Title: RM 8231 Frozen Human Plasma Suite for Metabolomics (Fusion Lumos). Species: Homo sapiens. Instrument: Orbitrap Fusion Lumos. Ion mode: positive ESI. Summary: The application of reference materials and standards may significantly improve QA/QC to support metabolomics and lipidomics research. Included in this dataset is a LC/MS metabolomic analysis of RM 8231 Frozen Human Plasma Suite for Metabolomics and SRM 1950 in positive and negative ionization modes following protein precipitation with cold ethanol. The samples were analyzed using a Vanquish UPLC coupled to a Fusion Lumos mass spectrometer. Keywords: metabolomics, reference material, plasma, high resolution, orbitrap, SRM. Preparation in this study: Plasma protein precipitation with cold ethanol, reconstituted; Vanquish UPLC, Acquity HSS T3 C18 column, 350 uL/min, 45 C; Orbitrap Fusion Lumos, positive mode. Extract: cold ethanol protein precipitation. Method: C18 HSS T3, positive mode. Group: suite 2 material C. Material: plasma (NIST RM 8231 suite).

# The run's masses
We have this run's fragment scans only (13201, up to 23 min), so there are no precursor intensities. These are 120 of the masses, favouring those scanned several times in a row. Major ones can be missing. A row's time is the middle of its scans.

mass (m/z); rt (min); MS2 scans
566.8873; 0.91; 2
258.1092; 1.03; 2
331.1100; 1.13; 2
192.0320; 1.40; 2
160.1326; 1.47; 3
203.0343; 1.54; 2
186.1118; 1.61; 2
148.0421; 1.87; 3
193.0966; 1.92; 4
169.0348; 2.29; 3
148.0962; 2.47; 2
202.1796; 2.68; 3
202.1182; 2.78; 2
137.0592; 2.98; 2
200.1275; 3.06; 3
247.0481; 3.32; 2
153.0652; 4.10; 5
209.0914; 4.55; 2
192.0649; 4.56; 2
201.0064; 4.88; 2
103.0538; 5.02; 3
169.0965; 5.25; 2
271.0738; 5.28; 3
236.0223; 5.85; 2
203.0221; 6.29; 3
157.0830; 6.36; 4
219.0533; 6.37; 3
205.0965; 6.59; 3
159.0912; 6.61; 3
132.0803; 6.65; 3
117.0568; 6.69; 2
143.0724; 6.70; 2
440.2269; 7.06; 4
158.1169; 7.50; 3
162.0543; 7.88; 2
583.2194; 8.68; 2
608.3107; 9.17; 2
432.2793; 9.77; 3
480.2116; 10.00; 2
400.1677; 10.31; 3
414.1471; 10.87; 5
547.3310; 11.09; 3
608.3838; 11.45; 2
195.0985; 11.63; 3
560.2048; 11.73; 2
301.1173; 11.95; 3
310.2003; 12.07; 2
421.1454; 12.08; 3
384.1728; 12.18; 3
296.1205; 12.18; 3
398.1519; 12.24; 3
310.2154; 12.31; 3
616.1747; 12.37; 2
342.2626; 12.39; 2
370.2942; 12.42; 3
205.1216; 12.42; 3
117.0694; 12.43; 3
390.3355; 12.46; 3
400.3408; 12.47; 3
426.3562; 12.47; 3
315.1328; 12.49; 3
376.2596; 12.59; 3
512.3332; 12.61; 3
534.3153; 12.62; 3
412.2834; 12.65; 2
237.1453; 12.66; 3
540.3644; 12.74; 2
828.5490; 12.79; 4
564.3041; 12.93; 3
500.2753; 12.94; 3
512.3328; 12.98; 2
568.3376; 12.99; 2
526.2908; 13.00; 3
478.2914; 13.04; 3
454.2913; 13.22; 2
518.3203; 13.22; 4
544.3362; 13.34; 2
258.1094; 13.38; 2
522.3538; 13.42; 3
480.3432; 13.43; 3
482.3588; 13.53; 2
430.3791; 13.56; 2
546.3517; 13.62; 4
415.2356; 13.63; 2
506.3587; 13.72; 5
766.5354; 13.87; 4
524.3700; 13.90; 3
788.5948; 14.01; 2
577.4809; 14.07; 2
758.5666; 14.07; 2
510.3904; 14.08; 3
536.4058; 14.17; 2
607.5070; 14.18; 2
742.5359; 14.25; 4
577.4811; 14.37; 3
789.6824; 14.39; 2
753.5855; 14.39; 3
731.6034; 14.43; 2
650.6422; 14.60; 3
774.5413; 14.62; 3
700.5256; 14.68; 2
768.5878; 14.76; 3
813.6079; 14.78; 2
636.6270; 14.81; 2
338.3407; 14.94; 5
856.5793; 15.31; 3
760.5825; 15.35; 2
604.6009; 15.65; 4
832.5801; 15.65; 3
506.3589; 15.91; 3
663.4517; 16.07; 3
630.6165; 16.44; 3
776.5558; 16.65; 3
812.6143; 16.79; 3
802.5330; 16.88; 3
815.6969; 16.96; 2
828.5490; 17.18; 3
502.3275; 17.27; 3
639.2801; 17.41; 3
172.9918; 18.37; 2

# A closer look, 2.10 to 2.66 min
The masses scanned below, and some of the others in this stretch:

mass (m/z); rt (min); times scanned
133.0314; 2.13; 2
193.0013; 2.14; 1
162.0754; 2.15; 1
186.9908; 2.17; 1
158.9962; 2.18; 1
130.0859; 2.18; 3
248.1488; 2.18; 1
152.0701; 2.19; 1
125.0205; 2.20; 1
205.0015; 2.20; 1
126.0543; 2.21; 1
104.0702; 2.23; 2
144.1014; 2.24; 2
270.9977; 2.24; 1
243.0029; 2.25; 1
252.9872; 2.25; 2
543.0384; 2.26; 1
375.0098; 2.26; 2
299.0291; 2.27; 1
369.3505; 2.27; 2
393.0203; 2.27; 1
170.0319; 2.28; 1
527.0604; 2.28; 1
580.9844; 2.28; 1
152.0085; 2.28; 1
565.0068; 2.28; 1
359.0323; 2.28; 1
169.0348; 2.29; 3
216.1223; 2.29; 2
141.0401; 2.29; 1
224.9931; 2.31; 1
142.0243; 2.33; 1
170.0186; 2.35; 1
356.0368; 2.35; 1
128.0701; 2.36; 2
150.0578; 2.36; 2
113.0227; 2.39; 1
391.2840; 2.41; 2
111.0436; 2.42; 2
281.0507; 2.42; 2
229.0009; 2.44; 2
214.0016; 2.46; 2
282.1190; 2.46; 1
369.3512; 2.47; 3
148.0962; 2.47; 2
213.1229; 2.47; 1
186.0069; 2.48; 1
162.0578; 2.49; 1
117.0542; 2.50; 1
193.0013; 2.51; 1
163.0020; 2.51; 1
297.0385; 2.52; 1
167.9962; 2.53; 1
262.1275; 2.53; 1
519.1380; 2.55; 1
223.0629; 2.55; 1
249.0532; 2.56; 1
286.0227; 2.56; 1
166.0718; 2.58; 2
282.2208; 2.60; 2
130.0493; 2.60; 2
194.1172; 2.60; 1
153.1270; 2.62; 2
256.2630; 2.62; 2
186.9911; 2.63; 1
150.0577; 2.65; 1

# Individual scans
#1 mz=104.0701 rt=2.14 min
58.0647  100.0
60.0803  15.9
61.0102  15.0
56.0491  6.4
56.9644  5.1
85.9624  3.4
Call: Ion C4H10NO2+, likely [M+H]+ of C4H9NO2; structure open. Confidence 0.99. Class: Carboxylic acids and derivatives.
Possible structures for C4H9NO2 [M+H]+ (probability): 2-aminobutyric acid, CCC(N)C(=O)O 10%; N-Ethylglycine, CCNCC(=O)O 3%; Dimethylglycine, CN(C)CC(=O)O 3%; something else 84%
Peaks: 60.0803 C3H10N+; 58.0647 C3H8N+; 56.0491 C3H6N+

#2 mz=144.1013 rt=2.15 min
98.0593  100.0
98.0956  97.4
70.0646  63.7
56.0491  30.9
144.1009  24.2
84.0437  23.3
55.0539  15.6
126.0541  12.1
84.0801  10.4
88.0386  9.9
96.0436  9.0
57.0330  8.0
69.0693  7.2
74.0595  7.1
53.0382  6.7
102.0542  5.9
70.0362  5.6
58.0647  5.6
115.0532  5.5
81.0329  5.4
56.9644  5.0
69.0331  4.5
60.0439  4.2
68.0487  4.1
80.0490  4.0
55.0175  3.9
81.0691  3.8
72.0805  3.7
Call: Composition C7H14NO2+; not identified further. Confidence 0.99.
Peaks: 144.1009 C7H14NO2+ precursor; 102.0542 C4H8NO2+; 98.0956 C6H12N+; 98.0593 C5H8NO+; 96.0436 C5H6NO+; 88.0386 C3H6NO2+; 84.0801 C5H10N+; 84.0437 C4H6NO+; 81.0329 C5H5O+; 80.0490 C5H6N+; 74.0595 C3H8NO+; 70.0646 C4H8N+; 69.0693 C5H9+; 69.0331 C4H5O+; 68.0487 C4H6N+; 60.0439 C2H6NO+; 58.0647 C3H8N+; 57.0330 C3H5O+; 56.0491 C3H6N+; 55.0539 C4H7+; 53.0382 C4H5+

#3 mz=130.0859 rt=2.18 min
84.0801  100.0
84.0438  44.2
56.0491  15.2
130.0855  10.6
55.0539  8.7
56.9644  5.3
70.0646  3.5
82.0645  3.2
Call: Composition C6H12NO2+; not identified further. Confidence 1.00.
Peaks: 130.0855 C6H12NO2+ precursor; 84.0801 C5H10N+; 84.0438 C4H6NO+; 56.0491 C3H6N+; 55.0539 C4H7+

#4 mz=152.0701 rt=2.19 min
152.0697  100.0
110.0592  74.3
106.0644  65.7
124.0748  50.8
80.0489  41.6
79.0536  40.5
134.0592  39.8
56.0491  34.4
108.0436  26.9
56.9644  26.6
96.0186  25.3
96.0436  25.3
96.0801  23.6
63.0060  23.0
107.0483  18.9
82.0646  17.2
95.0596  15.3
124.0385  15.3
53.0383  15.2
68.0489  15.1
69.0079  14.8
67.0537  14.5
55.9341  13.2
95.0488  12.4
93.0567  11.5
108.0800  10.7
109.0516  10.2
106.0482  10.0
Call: Composition C8H10NO2+; not identified further. Confidence 1.00.
Peaks: 152.0697 C8H10NO2+ precursor; 134.0592 C8H8NO+; 124.0748 C7H10NO+; 124.0385 C6H6NO2+; 110.0592 C6H8NO+; 109.0516 C6H7NO+•; 108.0800 C7H10N+; 108.0436 C6H6NO+; 107.0483 C7H7O+; 106.0644 C7H8N+; 96.0801 C6H10N+; 96.0436 C5H6NO+; 95.0488 C6H7O+; 93.0567 C6H7N+•; 82.0646 C5H8N+; 80.0489 C5H6N+; 79.0536 C6H7+; 68.0489 C4H6N+; 67.0537 C5H7+; 56.0491 C3H6N+; 53.0383 C4H5+

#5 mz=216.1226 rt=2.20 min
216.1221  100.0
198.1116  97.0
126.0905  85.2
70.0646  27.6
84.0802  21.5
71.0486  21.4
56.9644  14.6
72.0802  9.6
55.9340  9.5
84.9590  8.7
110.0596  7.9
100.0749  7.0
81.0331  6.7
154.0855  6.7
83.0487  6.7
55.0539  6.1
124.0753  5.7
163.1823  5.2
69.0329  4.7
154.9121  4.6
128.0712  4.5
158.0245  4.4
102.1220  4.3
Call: Ion C10H18NO4+, likely [M+H]+ of C10H17NO4; structure open. Confidence 0.73.
Peaks: 216.1221 C10H18NO4+ precursor; 198.1116 C10H16NO3+; 154.0855 C8H12NO2+; 126.0905 C7H12NO+; 124.0753 C7H10NO+; 110.0596 C6H8NO+; 100.0749 C5H10NO+; 84.0802 C5H10N+; 83.0487 C5H7O+; 81.0331 C5H5O+; 72.0802 C4H10N+; 71.0486 C4H7O+; 70.0646 C4H8N+; 69.0329 C4H5O+; 55.0539 C4H7+

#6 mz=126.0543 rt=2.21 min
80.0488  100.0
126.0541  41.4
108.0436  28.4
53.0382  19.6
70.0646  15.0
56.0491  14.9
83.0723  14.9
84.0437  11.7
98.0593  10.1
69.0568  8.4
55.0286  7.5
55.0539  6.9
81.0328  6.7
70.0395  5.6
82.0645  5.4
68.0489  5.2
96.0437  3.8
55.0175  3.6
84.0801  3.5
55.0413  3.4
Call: Composition C6H8NO2+; not identified further. Confidence 1.00.
Peaks: 126.0541 C6H8NO2+ precursor; 108.0436 C6H6NO+; 98.0593 C5H8NO+; 84.0437 C4H6NO+; 82.0645 C5H8N+; 81.0328 C5H5O+; 80.0488 C5H6N+; 70.0646 C4H8N+; 68.0489 C4H6N+; 56.0491 C3H6N+; 55.0539 C4H7+; 53.0382 C4H5+

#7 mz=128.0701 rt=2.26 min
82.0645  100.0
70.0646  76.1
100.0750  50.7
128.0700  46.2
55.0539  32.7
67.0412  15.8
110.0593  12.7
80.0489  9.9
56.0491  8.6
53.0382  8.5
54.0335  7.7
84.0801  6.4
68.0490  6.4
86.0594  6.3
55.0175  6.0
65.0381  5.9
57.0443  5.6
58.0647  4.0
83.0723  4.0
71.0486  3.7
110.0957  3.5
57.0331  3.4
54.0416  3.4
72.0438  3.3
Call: Composition C6H10NO2+; not identified further. Confidence 0.99.
Peaks: 128.0700 C6H10NO2+ precursor; 110.0593 C6H8NO+; 100.0750 C5H10NO+; 86.0594 C4H8NO+; 84.0801 C5H10N+; 82.0645 C5H8N+; 80.0489 C5H6N+; 70.0646 C4H8N+; 68.0490 C4H6N+; 65.0381 C5H5+; 56.0491 C3H6N+; 55.0539 C4H7+; 55.0175 C3H3O+; 54.0335 C3H4N+; 53.0382 C4H5+

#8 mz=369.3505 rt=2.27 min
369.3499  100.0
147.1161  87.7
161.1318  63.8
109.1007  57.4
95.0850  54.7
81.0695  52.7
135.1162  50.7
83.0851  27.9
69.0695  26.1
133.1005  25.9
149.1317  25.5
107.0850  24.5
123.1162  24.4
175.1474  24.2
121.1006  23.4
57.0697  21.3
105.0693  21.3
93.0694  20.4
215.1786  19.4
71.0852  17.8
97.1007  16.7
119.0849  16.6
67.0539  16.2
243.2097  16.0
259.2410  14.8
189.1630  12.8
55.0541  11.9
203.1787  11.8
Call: Composition C27H45+; not identified further. Confidence 1.00. Class: Steroids and steroid derivatives.
Peaks: 369.3499 C27H45+ precursor; 259.2410 C19H31+; 243.2097 C18H27+; 215.1786 C16H23+; 203.1787 C15H23+; 189.1630 C14H21+; 175.1474 C13H19+; 161.1318 C12H17+; 149.1317 C11H17+; 147.1161 C11H15+; 135.1162 C10H15+; 133.1005 C10H13+; 123.1162 C9H15+; 121.1006 C9H13+; 119.0849 C9H11+; 109.1007 C8H13+; 107.0850 C8H11+; 105.0693 C8H9+; 97.1007 C7H13+; 95.0850 C7H11+; 93.0694 C7H9+; 83.0851 C6H11+; 81.0695 C6H9+; 71.0852 C5H11+; 69.0695 C5H9+; 67.0539 C5H7+; 57.0697 C4H9+; 55.0541 C4H7+

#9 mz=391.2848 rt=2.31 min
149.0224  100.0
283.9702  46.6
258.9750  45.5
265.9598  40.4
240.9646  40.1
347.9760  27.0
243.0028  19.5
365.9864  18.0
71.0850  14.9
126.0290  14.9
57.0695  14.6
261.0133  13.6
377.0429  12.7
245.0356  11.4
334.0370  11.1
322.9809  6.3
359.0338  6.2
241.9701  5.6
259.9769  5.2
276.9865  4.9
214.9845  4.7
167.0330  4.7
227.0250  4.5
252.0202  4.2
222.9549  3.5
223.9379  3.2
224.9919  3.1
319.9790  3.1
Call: Low-mass fragments fit 71.0850 C5H11+, 57.0695 C4H9+. No confident formula. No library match.

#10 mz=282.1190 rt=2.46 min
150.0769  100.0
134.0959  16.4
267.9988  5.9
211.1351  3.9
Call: Composition C11H16N5O4+; not identified further. Confidence 0.98. Class: Purine nucleosides.
Peaks: 150.0769 C6H8N5+; 134.0959 C9H12N+

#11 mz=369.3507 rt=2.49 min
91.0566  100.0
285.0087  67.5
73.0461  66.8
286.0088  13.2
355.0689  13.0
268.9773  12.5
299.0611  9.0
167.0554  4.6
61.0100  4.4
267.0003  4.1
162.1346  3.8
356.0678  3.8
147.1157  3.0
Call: Reads as siloxane background ion. Confidence 0.95.

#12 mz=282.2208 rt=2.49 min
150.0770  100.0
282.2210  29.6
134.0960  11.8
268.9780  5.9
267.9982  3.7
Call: Composition C20H28N+; not identified further. A better scan would help confirm this. Some main peaks are unassigned, so the spectrum may be mixed.

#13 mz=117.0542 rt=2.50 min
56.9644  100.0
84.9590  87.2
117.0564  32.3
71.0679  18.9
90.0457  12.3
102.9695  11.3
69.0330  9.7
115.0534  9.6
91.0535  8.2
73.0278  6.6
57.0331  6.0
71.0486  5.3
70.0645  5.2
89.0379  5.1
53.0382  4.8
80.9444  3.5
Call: Best ion formula, uncertain: C5H9O3+. This spectrum alone may not be enough to confirm it. Some main peaks are unassigned, so the spectrum may be mixed.

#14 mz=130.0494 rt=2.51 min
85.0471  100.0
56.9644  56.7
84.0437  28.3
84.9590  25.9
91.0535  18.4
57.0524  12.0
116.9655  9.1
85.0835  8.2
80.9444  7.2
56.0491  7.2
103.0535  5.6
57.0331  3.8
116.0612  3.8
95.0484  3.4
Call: Composition C5H8NO3+; not identified further. A better scan would help confirm this. Some main peaks are unassigned, so the spectrum may be mixed.

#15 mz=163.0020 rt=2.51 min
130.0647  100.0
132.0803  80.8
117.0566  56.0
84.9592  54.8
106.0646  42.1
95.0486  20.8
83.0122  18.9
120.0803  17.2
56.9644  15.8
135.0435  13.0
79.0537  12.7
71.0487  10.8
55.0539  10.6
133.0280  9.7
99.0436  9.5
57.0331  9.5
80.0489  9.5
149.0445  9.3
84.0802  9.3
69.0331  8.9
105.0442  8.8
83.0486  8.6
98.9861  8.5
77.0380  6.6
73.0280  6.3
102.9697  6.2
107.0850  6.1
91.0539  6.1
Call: Low-mass fragments fit 83.0122 C4H3O2+. No confident formula. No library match.

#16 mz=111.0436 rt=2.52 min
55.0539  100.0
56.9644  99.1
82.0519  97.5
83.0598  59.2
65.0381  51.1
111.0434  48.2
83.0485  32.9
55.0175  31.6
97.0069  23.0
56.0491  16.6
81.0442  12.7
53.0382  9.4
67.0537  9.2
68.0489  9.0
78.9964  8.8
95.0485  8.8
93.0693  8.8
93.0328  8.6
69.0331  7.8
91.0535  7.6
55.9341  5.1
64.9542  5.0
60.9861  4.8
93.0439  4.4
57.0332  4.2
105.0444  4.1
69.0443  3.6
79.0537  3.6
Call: Ion C6H7O2+, likely [M+H]+ of C6H6O2; structure open.

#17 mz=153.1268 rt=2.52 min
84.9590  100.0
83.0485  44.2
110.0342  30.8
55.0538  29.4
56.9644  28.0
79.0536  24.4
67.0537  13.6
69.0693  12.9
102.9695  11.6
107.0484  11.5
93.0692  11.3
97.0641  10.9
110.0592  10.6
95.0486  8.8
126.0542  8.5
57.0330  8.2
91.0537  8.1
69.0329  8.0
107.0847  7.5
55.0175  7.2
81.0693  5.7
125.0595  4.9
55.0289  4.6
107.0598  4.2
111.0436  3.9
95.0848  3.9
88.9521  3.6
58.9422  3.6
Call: Ion C10H17O+, likely [M+H]+ of C10H16O; structure open.

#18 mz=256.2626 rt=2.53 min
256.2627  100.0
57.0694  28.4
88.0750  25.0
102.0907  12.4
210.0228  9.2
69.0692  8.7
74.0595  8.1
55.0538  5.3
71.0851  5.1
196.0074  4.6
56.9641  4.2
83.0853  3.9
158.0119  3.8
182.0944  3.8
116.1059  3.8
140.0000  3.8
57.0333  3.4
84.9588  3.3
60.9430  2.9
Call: Likely Palmitamide, CCCCCCCCCCCCCCCC(N)=O or a close isomer (C16H33NO, [M+H]+). Confidence 0.76. Class: Fatty Acyls.
Possible structures for C16H33NO [M+H]+ (probability): Palmitamide, CCCCCCCCCCCCCCCC(N)=O 44%; something else 56%
Peaks: 256.2627 C16H34NO+ precursor; 116.1059 C6H14NO+; 102.0907 C5H12NO+; 88.0750 C4H10NO+; 83.0853 C6H11+; 74.0595 C3H8NO+; 71.0851 C5H11+; 69.0692 C5H9+; 57.0694 C4H9+; 57.0333 C3H5O+; 55.0538 C4H7+

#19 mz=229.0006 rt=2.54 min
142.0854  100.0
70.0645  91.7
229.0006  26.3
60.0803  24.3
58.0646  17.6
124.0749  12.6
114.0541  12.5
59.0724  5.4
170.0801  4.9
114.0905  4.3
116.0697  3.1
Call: No confident formula. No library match.

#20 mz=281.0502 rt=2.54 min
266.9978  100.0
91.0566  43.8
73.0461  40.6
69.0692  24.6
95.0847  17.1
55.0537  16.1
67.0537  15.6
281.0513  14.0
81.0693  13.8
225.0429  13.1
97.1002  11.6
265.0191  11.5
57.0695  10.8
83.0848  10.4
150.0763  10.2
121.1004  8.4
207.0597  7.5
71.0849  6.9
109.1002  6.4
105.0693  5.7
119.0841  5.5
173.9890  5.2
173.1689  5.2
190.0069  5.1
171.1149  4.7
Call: Reads as siloxane background ion. Confidence 0.95.

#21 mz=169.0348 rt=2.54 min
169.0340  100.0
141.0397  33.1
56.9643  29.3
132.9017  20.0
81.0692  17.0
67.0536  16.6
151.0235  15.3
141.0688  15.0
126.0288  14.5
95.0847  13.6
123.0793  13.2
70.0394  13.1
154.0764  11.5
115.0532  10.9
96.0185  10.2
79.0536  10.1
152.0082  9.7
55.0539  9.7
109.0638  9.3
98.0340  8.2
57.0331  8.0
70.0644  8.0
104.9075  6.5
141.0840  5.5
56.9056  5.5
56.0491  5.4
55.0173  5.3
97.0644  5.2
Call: Likely Uric acid, O=c1[nH]c(=O)c2[nH]c(O)nc2[nH]1 or a close isomer (C5H4N4O3, [M+H]+).

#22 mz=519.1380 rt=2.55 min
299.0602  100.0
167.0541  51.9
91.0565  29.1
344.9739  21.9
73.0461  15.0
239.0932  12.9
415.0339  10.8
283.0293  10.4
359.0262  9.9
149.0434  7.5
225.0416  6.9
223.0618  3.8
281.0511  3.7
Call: Reads as siloxane background ion. Confidence 0.95.

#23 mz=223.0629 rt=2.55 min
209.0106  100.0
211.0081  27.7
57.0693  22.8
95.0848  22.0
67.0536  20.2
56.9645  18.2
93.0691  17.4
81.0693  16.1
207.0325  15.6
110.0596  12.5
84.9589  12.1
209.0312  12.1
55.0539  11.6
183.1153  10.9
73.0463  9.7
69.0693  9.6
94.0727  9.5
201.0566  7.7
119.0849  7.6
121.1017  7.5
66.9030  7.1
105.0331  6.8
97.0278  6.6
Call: Low-mass fragments fit 119.0849 C9H11+, 110.0596 C6H8NO+, 95.0848 C7H11+, 93.0691 C7H9+, 81.0693 C6H9+, 69.0693 C5H9+, 67.0536 C5H7+, 57.0693 C4H9+, 55.0539 C4H7+. No confident formula. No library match.

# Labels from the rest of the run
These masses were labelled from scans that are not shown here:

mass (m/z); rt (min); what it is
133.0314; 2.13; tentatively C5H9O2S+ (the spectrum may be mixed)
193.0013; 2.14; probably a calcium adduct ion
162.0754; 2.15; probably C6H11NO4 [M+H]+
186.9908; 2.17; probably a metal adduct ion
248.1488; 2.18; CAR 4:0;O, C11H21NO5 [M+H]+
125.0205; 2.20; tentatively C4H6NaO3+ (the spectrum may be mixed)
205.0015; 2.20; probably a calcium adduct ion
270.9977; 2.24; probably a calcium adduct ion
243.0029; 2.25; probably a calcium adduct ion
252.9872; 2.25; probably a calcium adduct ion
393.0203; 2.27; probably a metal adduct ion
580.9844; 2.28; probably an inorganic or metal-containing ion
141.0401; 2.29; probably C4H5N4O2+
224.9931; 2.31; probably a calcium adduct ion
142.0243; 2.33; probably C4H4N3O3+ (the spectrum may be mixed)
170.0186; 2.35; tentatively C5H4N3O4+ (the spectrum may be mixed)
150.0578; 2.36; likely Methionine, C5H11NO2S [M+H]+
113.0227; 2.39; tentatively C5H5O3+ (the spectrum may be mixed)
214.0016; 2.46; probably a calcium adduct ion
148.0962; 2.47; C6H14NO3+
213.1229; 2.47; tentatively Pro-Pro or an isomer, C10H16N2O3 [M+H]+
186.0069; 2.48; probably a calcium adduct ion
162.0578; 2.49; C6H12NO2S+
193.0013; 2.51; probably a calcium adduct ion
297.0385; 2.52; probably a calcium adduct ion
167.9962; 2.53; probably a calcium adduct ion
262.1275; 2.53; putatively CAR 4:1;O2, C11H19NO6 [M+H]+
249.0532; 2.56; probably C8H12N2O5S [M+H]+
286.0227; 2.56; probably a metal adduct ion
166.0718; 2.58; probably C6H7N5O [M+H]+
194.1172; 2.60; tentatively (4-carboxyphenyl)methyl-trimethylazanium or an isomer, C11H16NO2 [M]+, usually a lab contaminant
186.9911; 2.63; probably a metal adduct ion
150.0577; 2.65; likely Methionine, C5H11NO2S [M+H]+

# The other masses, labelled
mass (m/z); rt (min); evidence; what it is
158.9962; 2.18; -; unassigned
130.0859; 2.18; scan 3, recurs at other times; C6H12NO2+ (perhaps background, or a peak's tail)
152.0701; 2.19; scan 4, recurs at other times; C8H10NO2+ (perhaps background, or a peak's tail)
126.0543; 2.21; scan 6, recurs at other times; C6H8NO2+ (perhaps background, or a peak's tail)
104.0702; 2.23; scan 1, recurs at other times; probably C4H9NO2 [M+H]+ (perhaps background, or a peak's tail)
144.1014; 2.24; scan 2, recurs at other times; C7H14NO2+ (perhaps background, or a peak's tail)
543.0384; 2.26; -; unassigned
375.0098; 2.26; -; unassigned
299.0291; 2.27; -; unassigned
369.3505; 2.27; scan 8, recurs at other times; C27H45+ (perhaps background, or a peak's tail)
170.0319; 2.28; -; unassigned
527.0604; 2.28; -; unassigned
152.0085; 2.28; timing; probably [M+H-NH3]+ of the molecule that gives 169.0348 (likely Uric acid or an isomer)
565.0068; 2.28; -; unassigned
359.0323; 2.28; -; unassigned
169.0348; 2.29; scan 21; likely Uric acid or an isomer, C5H4N4O3 [M+H]+
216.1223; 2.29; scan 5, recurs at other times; probably C10H17NO4 [M+H]+ (perhaps background, or a peak's tail)
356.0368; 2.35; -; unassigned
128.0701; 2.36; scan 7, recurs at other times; C6H10NO2+ (perhaps background, or a peak's tail)
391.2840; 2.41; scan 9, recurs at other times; unassigned (perhaps background, or a peak's tail)
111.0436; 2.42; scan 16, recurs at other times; probably C6H6O2 [M+H]+ (perhaps background, or a peak's tail)
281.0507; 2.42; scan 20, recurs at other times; probably a siloxane background ion (perhaps background, or a peak's tail)
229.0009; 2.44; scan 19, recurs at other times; unassigned (perhaps background, or a peak's tail)
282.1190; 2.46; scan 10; C11H16N5O4+
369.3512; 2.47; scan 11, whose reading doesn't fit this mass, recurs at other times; unassigned (perhaps background, or a peak's tail)
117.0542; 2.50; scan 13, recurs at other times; tentatively C5H9O3+ (the spectrum may be mixed) (perhaps background, or a peak's tail)
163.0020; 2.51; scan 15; unassigned
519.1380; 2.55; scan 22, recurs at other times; probably a siloxane background ion (perhaps background, or a peak's tail)
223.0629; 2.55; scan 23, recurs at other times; unassigned (perhaps background, or a peak's tail)
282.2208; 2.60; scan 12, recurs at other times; probably C20H28N+ (the spectrum may be mixed) (perhaps background, or a peak's tail)
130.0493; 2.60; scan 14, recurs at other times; probably C5H8NO3+ (the spectrum may be mixed) (perhaps background, or a peak's tail)
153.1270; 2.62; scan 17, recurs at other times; probably C10H16O [M+H]+ (perhaps background, or a peak's tail)
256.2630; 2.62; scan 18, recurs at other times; likely Palmitamide or an isomer, C16H33NO [M+H]+, usually a lab contaminant (perhaps background, or a peak's tail)

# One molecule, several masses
- At 2.29 min, 2 masses probably come from one molecule, likely Uric acid or an isomer (C5H4N4O3): 169.0348 [M+H]+ and 152.0085 [M+H-NH3]+.